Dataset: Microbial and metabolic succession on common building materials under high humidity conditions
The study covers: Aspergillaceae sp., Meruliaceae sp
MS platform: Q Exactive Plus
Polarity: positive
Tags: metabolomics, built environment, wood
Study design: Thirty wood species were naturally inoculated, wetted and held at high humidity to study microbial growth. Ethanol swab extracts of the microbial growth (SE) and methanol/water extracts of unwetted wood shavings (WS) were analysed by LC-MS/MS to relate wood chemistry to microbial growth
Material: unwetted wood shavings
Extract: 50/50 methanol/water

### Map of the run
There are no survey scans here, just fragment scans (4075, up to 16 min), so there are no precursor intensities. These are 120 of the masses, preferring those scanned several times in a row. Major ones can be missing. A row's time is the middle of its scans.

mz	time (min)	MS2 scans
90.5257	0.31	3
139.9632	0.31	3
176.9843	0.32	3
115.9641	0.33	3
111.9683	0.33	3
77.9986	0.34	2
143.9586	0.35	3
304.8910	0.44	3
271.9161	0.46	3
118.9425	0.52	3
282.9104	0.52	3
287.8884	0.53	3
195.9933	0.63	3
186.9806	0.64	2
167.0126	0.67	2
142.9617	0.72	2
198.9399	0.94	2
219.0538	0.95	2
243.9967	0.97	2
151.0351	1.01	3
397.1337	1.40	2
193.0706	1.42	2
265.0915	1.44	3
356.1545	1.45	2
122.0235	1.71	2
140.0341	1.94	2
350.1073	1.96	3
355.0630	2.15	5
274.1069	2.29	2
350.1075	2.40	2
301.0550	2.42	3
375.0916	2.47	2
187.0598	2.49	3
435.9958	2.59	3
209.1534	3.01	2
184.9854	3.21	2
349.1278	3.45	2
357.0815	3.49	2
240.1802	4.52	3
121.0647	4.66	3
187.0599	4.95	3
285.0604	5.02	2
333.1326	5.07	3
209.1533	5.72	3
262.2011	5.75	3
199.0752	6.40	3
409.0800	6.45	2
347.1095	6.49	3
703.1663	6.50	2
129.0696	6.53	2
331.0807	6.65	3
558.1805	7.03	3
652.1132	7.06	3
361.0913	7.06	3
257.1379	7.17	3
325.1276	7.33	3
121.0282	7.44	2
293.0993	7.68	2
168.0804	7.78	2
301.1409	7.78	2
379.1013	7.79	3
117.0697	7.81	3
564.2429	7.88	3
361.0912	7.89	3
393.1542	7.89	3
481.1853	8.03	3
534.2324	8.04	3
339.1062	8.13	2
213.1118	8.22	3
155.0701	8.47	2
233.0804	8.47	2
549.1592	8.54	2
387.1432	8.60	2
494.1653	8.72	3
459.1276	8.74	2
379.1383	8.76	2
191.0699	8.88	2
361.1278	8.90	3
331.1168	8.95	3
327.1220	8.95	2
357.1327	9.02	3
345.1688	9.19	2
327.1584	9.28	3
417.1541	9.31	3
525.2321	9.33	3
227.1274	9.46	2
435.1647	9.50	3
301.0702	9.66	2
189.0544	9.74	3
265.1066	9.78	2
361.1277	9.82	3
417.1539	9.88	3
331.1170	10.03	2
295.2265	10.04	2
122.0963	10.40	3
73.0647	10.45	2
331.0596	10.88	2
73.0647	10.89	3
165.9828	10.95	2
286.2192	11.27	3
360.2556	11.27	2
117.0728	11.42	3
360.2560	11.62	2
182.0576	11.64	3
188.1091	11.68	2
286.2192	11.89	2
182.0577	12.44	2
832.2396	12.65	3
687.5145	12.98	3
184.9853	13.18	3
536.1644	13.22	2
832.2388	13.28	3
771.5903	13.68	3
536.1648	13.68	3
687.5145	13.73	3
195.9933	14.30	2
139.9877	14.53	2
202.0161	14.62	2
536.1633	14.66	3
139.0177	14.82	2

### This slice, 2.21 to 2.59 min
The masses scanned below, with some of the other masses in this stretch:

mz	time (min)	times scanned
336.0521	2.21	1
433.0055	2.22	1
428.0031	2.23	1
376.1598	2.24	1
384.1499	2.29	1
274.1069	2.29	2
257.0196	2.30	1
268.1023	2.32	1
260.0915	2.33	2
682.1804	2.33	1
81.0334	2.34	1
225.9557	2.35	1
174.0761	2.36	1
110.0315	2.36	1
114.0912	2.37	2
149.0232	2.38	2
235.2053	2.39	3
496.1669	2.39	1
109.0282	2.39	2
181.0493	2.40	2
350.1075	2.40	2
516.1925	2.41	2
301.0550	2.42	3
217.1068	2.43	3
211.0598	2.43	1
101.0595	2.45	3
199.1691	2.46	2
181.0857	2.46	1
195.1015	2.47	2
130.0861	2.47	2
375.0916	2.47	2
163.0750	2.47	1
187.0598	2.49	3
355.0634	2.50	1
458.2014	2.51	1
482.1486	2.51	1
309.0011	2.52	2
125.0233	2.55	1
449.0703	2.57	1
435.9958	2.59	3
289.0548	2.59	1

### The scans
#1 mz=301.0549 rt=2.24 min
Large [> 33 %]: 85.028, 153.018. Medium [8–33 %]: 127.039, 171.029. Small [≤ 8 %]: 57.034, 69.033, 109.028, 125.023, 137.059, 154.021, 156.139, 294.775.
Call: Tentative composition C12H13O9+. Confidence 0.60.
Annotated peaks: 171.029 = C7H7O5+; 153.018 = C7H5O4+; 127.039 = C6H7O3+; 109.028 = C6H5O2+; 85.028 = C4H5O2+; 69.033 = C4H5O+

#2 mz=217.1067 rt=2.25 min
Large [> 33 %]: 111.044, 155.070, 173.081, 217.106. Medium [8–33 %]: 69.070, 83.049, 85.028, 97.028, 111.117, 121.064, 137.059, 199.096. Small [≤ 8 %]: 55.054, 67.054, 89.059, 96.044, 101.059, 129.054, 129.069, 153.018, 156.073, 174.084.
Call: The ion is C10H17O5+. Confidence 0.99.
Annotated peaks: 217.106 = C10H17O5+ (precursor); 199.096 = C10H15O4+; 173.081 = C8H13O4+; 155.070 = C8H11O3+; 137.059 = C8H9O2+; 121.064 = C8H9O+; 111.117 = C8H15+; 111.044 = C6H7O2+; 101.059 = C5H9O2+; 97.028 = C5H5O2+; 89.059 = C4H9O2+; 85.028 = C4H5O2+; 83.049 = C5H7O+; 69.070 = C5H9+; 55.054 = C4H7+

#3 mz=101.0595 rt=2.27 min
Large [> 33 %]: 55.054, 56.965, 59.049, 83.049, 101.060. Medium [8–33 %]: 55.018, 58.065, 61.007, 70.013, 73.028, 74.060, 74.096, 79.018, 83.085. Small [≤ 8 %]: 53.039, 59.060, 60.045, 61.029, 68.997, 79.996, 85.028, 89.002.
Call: The ion is C5H9O2+. Possibly formed in the source. Confidence 1.00.
Annotated peaks: 101.060 = C5H9O2+ (precursor); 85.028 = C4H5O2+; 83.049 = C5H7O+; 73.028 = C3H5O2+; 61.029 = C2H5O2+; 59.049 = C3H7O+; 55.054 = C4H7+; 55.018 = C3H3O+; 53.039 = C4H5+

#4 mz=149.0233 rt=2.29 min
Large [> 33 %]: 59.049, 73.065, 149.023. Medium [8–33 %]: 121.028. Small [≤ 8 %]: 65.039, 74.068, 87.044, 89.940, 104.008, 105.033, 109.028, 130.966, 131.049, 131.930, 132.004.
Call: Tentative composition C8H5O3+. Possibly formed in the source.

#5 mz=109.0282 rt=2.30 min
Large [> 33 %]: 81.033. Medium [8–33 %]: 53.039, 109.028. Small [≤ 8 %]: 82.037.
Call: The ion is C6H5O2+. Confidence 1.00.
Annotated peaks: 109.028 = C6H5O2+ (precursor); 81.033 = C5H5O+; 53.039 = C4H5+

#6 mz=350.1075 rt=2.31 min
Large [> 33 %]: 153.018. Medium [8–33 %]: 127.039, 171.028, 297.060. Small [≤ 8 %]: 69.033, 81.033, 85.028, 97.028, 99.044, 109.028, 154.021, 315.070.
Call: The ion is C13H20NO10+. Confidence 0.99. Class: Benzene and substituted derivatives.
Annotated peaks: 297.060 = C13H13O8+; 171.028 = C7H7O5+; 153.018 = C7H5O4+; 127.039 = C6H7O3+; 109.028 = C6H5O2+; 99.044 = C5H7O2+; 81.033 = C5H5O+

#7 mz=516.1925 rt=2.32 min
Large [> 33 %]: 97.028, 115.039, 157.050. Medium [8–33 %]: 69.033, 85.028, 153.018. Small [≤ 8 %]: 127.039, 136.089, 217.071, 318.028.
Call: Likely formula C19H30O15 ([M+NH4]+, ion C19H34NO15+). Confidence 0.98.
Annotated peaks: 157.050 = C7H9O4+; 153.018 = C7H5O4+; 115.039 = C5H7O3+; 97.028 = C5H5O2+; 85.028 = C4H5O2+; 69.033 = C4H5O+

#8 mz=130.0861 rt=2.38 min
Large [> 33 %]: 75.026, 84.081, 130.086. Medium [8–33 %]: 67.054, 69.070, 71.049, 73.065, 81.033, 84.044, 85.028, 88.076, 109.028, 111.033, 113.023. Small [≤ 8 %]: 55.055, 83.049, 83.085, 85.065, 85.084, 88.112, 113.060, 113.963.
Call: Likely formula C6H11NO2 ([M+H]+, ion C6H12NO2+). Confidence 0.95.
Annotated peaks: 130.086 = C6H12NO2+ (precursor); 113.060 = C6H9O2+; 88.076 = C4H10NO+; 85.065 = C5H9O+; 85.028 = C4H5O2+; 84.081 = C5H10N+; 84.044 = C4H6NO+; 83.049 = C5H7O+; 81.033 = C5H5O+; 73.065 = C4H9O+; 71.049 = C4H7O+; 69.070 = C5H9+; 67.054 = C5H7+; 55.055 = C4H7+

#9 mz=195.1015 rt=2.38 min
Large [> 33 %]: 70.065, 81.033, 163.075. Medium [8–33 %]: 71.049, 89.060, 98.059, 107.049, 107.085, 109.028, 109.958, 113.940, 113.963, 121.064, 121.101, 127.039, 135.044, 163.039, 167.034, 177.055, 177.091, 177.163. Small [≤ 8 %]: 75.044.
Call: Precursor loses H2O to 177.091, CH4O to 163.075, C2H2O3 to 121.101. By mass alone: 127.039 C6H7O3+, 121.101 C9H13+, 121.064 C8H9O+, 109.028 C6H5O2+, 107.085 C8H11+, 107.049 C7H7O+, 89.060 C4H9O2+, 81.033 C5H5O+, 75.044 C3H7O2+, 71.049 C4H7O+, 70.065 C4H8N+. No formula scored well. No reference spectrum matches.

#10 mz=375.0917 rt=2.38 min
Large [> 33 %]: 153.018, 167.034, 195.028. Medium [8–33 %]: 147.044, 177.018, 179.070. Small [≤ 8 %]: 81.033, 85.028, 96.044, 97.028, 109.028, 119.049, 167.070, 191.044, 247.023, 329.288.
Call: Tentative composition C15H19O11+. Confidence 0.60.
Annotated peaks: 195.028 = C9H7O5+; 179.070 = C10H11O3+; 177.018 = C9H5O4+; 167.034 = C8H7O4+; 153.018 = C7H5O4+; 147.044 = C9H7O2+

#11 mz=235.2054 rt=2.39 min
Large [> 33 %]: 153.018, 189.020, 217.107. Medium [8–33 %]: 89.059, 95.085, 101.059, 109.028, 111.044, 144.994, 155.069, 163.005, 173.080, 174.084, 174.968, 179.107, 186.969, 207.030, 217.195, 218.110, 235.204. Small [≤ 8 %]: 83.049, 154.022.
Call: Tentative composition C16H27O+. Some main peaks are unassigned, so the spectrum may be mixed.

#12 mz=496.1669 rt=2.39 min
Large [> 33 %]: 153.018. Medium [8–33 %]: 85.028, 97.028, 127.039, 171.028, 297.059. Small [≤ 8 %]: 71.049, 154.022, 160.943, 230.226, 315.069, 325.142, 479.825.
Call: Likely formula C19H26O14 ([M+NH4]+, ion C19H30NO14+). Confidence 0.79.
Annotated peaks: 171.028 = C7H7O5+; 153.018 = C7H5O4+; 127.039 = C6H7O3+; 97.028 = C5H5O2+; 85.028 = C4H5O2+; 71.049 = C4H7O+

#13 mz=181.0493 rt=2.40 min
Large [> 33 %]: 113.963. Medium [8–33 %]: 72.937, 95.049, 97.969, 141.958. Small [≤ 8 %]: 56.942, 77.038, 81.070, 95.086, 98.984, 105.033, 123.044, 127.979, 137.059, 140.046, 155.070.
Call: The ion is C9H9O4+. A better scan would help confirm this. Some main peaks are unassigned, so the spectrum may be mixed.

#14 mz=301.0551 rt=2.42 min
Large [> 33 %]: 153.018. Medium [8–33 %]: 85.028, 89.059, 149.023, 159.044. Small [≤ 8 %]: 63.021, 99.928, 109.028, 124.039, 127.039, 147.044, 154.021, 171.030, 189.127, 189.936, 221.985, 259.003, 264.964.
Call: Tentative composition C12H13O9+. Confidence 0.60.
Annotated peaks: 159.044 = C10H7O2+; 153.018 = C7H5O4+; 149.023 = C8H5O3+; 147.044 = C9H7O2+; 127.039 = C6H7O3+; 109.028 = C6H5O2+; 89.059 = C4H9O2+; 85.028 = C4H5O2+

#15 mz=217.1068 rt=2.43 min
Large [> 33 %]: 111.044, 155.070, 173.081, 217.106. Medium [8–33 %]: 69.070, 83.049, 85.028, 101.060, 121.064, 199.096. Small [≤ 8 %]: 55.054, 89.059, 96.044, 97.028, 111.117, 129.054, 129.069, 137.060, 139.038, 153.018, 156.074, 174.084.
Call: The ion is C10H17O5+. Confidence 0.99.
Annotated peaks: 217.106 = C10H17O5+ (precursor); 199.096 = C10H15O4+; 173.081 = C8H13O4+; 155.070 = C8H11O3+; 137.060 = C8H9O2+; 129.054 = C6H9O3+; 121.064 = C8H9O+; 111.117 = C8H15+; 111.044 = C6H7O2+; 101.060 = C5H9O2+; 97.028 = C5H5O2+; 89.059 = C4H9O2+; 85.028 = C4H5O2+; 83.049 = C5H7O+; 69.070 = C5H9+; 55.054 = C4H7+

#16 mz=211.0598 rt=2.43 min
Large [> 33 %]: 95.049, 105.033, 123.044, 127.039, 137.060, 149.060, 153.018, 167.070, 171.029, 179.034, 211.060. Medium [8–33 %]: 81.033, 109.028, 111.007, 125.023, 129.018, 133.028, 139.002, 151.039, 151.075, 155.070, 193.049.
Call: The ion is C10H11O5+. Confidence 0.99.
Annotated peaks: 211.060 = C10H11O5+ (precursor); 193.049 = C10H9O4+; 179.034 = C9H7O4+; 171.029 = C7H7O5+; 167.070 = C9H11O3+; 155.070 = C8H11O3+; 153.018 = C7H5O4+; 151.039 = C8H7O3+; 149.060 = C9H9O2+; 137.060 = C8H9O2+; 133.028 = C8H5O2+; 129.018 = C5H5O4+; 127.039 = C6H7O3+; 125.023 = C6H5O3+; 123.044 = C7H7O2+; 111.007 = C5H3O3+; 109.028 = C6H5O2+; 105.033 = C7H5O+; 95.049 = C6H7O+; 81.033 = C5H5O+

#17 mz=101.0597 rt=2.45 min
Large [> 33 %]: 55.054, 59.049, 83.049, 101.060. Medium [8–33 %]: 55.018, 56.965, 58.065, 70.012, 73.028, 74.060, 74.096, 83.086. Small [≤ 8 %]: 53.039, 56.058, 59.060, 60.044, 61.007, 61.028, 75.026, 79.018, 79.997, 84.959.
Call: The ion is C5H9O2+. Possibly formed in the source. Confidence 1.00.
Annotated peaks: 101.060 = C5H9O2+ (precursor); 83.049 = C5H7O+; 73.028 = C3H5O2+; 61.028 = C2H5O2+; 59.049 = C3H7O+; 55.054 = C4H7+; 55.018 = C3H3O+

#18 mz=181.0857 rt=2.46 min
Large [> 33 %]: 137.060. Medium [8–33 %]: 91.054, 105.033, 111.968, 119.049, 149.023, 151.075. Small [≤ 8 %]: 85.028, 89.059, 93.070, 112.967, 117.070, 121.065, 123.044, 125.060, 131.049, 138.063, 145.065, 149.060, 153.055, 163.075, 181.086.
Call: The ion is C10H13O3+. Confidence 1.00.
Annotated peaks: 181.086 = C10H13O3+ (precursor); 163.075 = C10H11O2+; 153.055 = C8H9O3+; 151.075 = C9H11O2+; 145.065 = C10H9O+; 137.060 = C8H9O2+; 131.049 = C9H7O+; 125.060 = C7H9O2+; 123.044 = C7H7O2+; 121.065 = C8H9O+; 119.049 = C8H7O+; 105.033 = C7H5O+; 93.070 = C7H9+; 91.054 = C7H7+; 85.028 = C4H5O2+
Structure candidates for C10H12O3 [M+H]+, most likely first: Coniferyl alcohol, COc1cc(C=CCO)ccc1O: 11%; not listed: 89%

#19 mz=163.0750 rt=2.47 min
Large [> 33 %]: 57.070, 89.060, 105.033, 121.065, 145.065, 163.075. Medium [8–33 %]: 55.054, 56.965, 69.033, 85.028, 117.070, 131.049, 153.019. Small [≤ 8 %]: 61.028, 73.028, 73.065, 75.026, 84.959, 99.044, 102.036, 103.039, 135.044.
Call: The ion is C10H11O2+. Possibly formed in the source. Confidence 1.00.
Annotated peaks: 163.075 = C10H11O2+ (precursor); 145.065 = C10H9O+; 135.044 = C8H7O2+; 131.049 = C9H7O+; 121.065 = C8H9O+; 117.070 = C9H9+; 105.033 = C7H5O+; 99.044 = C5H7O2+; 85.028 = C4H5O2+; 73.028 = C3H5O2+; 69.033 = C4H5O+; 61.028 = C2H5O2+; 55.054 = C4H7+

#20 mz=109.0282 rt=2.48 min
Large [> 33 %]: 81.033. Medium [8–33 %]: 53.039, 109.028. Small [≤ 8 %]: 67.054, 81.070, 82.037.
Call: The ion is C6H5O2+. Possibly formed in the source. Confidence 1.00.
Annotated peaks: 109.028 = C6H5O2+ (precursor); 81.033 = C5H5O+; 53.039 = C4H5+

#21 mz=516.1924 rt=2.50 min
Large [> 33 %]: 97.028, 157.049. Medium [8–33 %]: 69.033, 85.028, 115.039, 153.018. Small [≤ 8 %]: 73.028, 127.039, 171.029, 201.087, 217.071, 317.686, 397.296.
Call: Likely formula C19H30O15 ([M+NH4]+, ion C19H34NO15+). Confidence 0.97.
Annotated peaks: 157.049 = C7H9O4+; 153.018 = C7H5O4+; 127.039 = C6H7O3+; 115.039 = C5H7O3+; 97.028 = C5H5O2+; 85.028 = C4H5O2+; 69.033 = C4H5O+

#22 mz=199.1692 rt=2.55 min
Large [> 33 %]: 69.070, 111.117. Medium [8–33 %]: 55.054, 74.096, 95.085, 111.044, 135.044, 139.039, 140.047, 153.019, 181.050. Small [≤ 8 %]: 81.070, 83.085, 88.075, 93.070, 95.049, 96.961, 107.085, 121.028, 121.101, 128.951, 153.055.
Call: Likely formula C12H22O2 ([M+H]+, ion C12H23O2+). Confidence 0.85.
Annotated peaks: 121.101 = C9H13+; 111.117 = C8H15+; 107.085 = C8H11+; 95.085 = C7H11+; 95.049 = C6H7O+; 93.070 = C7H9+; 83.085 = C6H11+; 81.070 = C6H9+; 69.070 = C5H9+; 55.054 = C4H7+

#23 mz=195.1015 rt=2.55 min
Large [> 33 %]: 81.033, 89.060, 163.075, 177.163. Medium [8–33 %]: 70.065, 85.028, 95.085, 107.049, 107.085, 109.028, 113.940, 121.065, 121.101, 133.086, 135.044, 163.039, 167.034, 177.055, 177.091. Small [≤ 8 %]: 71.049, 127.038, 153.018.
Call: Likely formula C11H14O3 ([M+H]+, ion C11H15O3+). Confidence 0.77.
Annotated peaks: 177.091 = C11H13O2+; 163.075 = C10H11O2+; 135.044 = C8H7O2+; 127.038 = C6H7O3+; 121.101 = C9H13+; 121.065 = C8H9O+; 109.028 = C6H5O2+; 107.085 = C8H11+; 107.049 = C7H7O+; 95.085 = C7H11+; 85.028 = C4H5O2+; 81.033 = C5H5O+; 71.049 = C4H7O+

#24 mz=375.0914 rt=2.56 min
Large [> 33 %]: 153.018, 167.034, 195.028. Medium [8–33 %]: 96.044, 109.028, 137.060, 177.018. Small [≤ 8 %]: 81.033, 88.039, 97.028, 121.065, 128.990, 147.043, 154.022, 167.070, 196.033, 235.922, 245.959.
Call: Tentative composition C15H19O11+. Confidence 0.60.
Annotated peaks: 195.028 = C9H7O5+; 177.018 = C9H5O4+; 167.070 = C9H11O3+; 167.034 = C8H7O4+; 153.018 = C7H5O4+; 137.060 = C8H9O2+; 121.065 = C8H9O+; 109.028 = C6H5O2+; 97.028 = C5H5O2+

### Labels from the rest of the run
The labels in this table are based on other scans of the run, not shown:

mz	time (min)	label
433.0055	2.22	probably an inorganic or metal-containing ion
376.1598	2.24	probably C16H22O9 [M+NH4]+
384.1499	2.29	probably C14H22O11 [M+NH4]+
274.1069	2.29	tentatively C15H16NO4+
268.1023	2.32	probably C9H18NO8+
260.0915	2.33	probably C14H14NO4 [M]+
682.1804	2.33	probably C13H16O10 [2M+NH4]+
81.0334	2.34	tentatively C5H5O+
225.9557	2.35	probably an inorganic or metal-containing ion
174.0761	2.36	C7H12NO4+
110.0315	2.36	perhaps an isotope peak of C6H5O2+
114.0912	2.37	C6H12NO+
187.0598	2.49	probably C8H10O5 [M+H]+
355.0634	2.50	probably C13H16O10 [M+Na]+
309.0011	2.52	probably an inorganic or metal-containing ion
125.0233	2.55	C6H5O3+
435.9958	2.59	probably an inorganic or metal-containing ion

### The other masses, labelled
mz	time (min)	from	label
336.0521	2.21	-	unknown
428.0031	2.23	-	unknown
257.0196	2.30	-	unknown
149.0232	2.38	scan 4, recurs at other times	tentatively C8H5O3+ (perhaps background, or a peak's tail)
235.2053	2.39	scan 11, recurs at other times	tentatively C16H27O+ (the spectrum may be mixed) (perhaps background, or a peak's tail)
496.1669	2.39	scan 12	probably C19H26O14 [M+NH4]+
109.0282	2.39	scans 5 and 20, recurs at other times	C6H5O2+ (perhaps background, or a peak's tail)
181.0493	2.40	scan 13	probably C9H9O4+ (the spectrum may be mixed)
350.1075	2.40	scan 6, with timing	probably [M+NH4]+ of the molecule that gives 682.1804 (C13H16O10)
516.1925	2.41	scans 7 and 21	probably C19H30O15 [M+NH4]+
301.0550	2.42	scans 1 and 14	tentatively C12H13O9+
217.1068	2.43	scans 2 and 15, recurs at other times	C10H17O5+ (perhaps background, or a peak's tail)
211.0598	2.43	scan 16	C10H11O5+
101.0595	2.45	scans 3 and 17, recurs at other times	C5H9O2+ (perhaps background, or a peak's tail)
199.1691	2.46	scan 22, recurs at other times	probably C12H22O2 [M+H]+ (perhaps background, or a peak's tail)
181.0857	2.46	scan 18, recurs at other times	C10H13O3+ (perhaps background, or a peak's tail)
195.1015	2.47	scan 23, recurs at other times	probably C11H14O3 [M+H]+ (perhaps background, or a peak's tail)
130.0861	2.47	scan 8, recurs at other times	probably C6H11NO2 [M+H]+ (perhaps background, or a peak's tail)
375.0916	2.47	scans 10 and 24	tentatively C15H19O11+
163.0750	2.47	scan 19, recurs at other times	C10H11O2+ (perhaps background, or a peak's tail)
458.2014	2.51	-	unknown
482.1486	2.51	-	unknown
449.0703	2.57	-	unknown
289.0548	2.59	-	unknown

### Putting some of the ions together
- At 2.33 min, 2 masses probably come from one molecule, C13H16O10: 682.1804 [2M+NH4]+ and 350.1075 [M+NH4]+.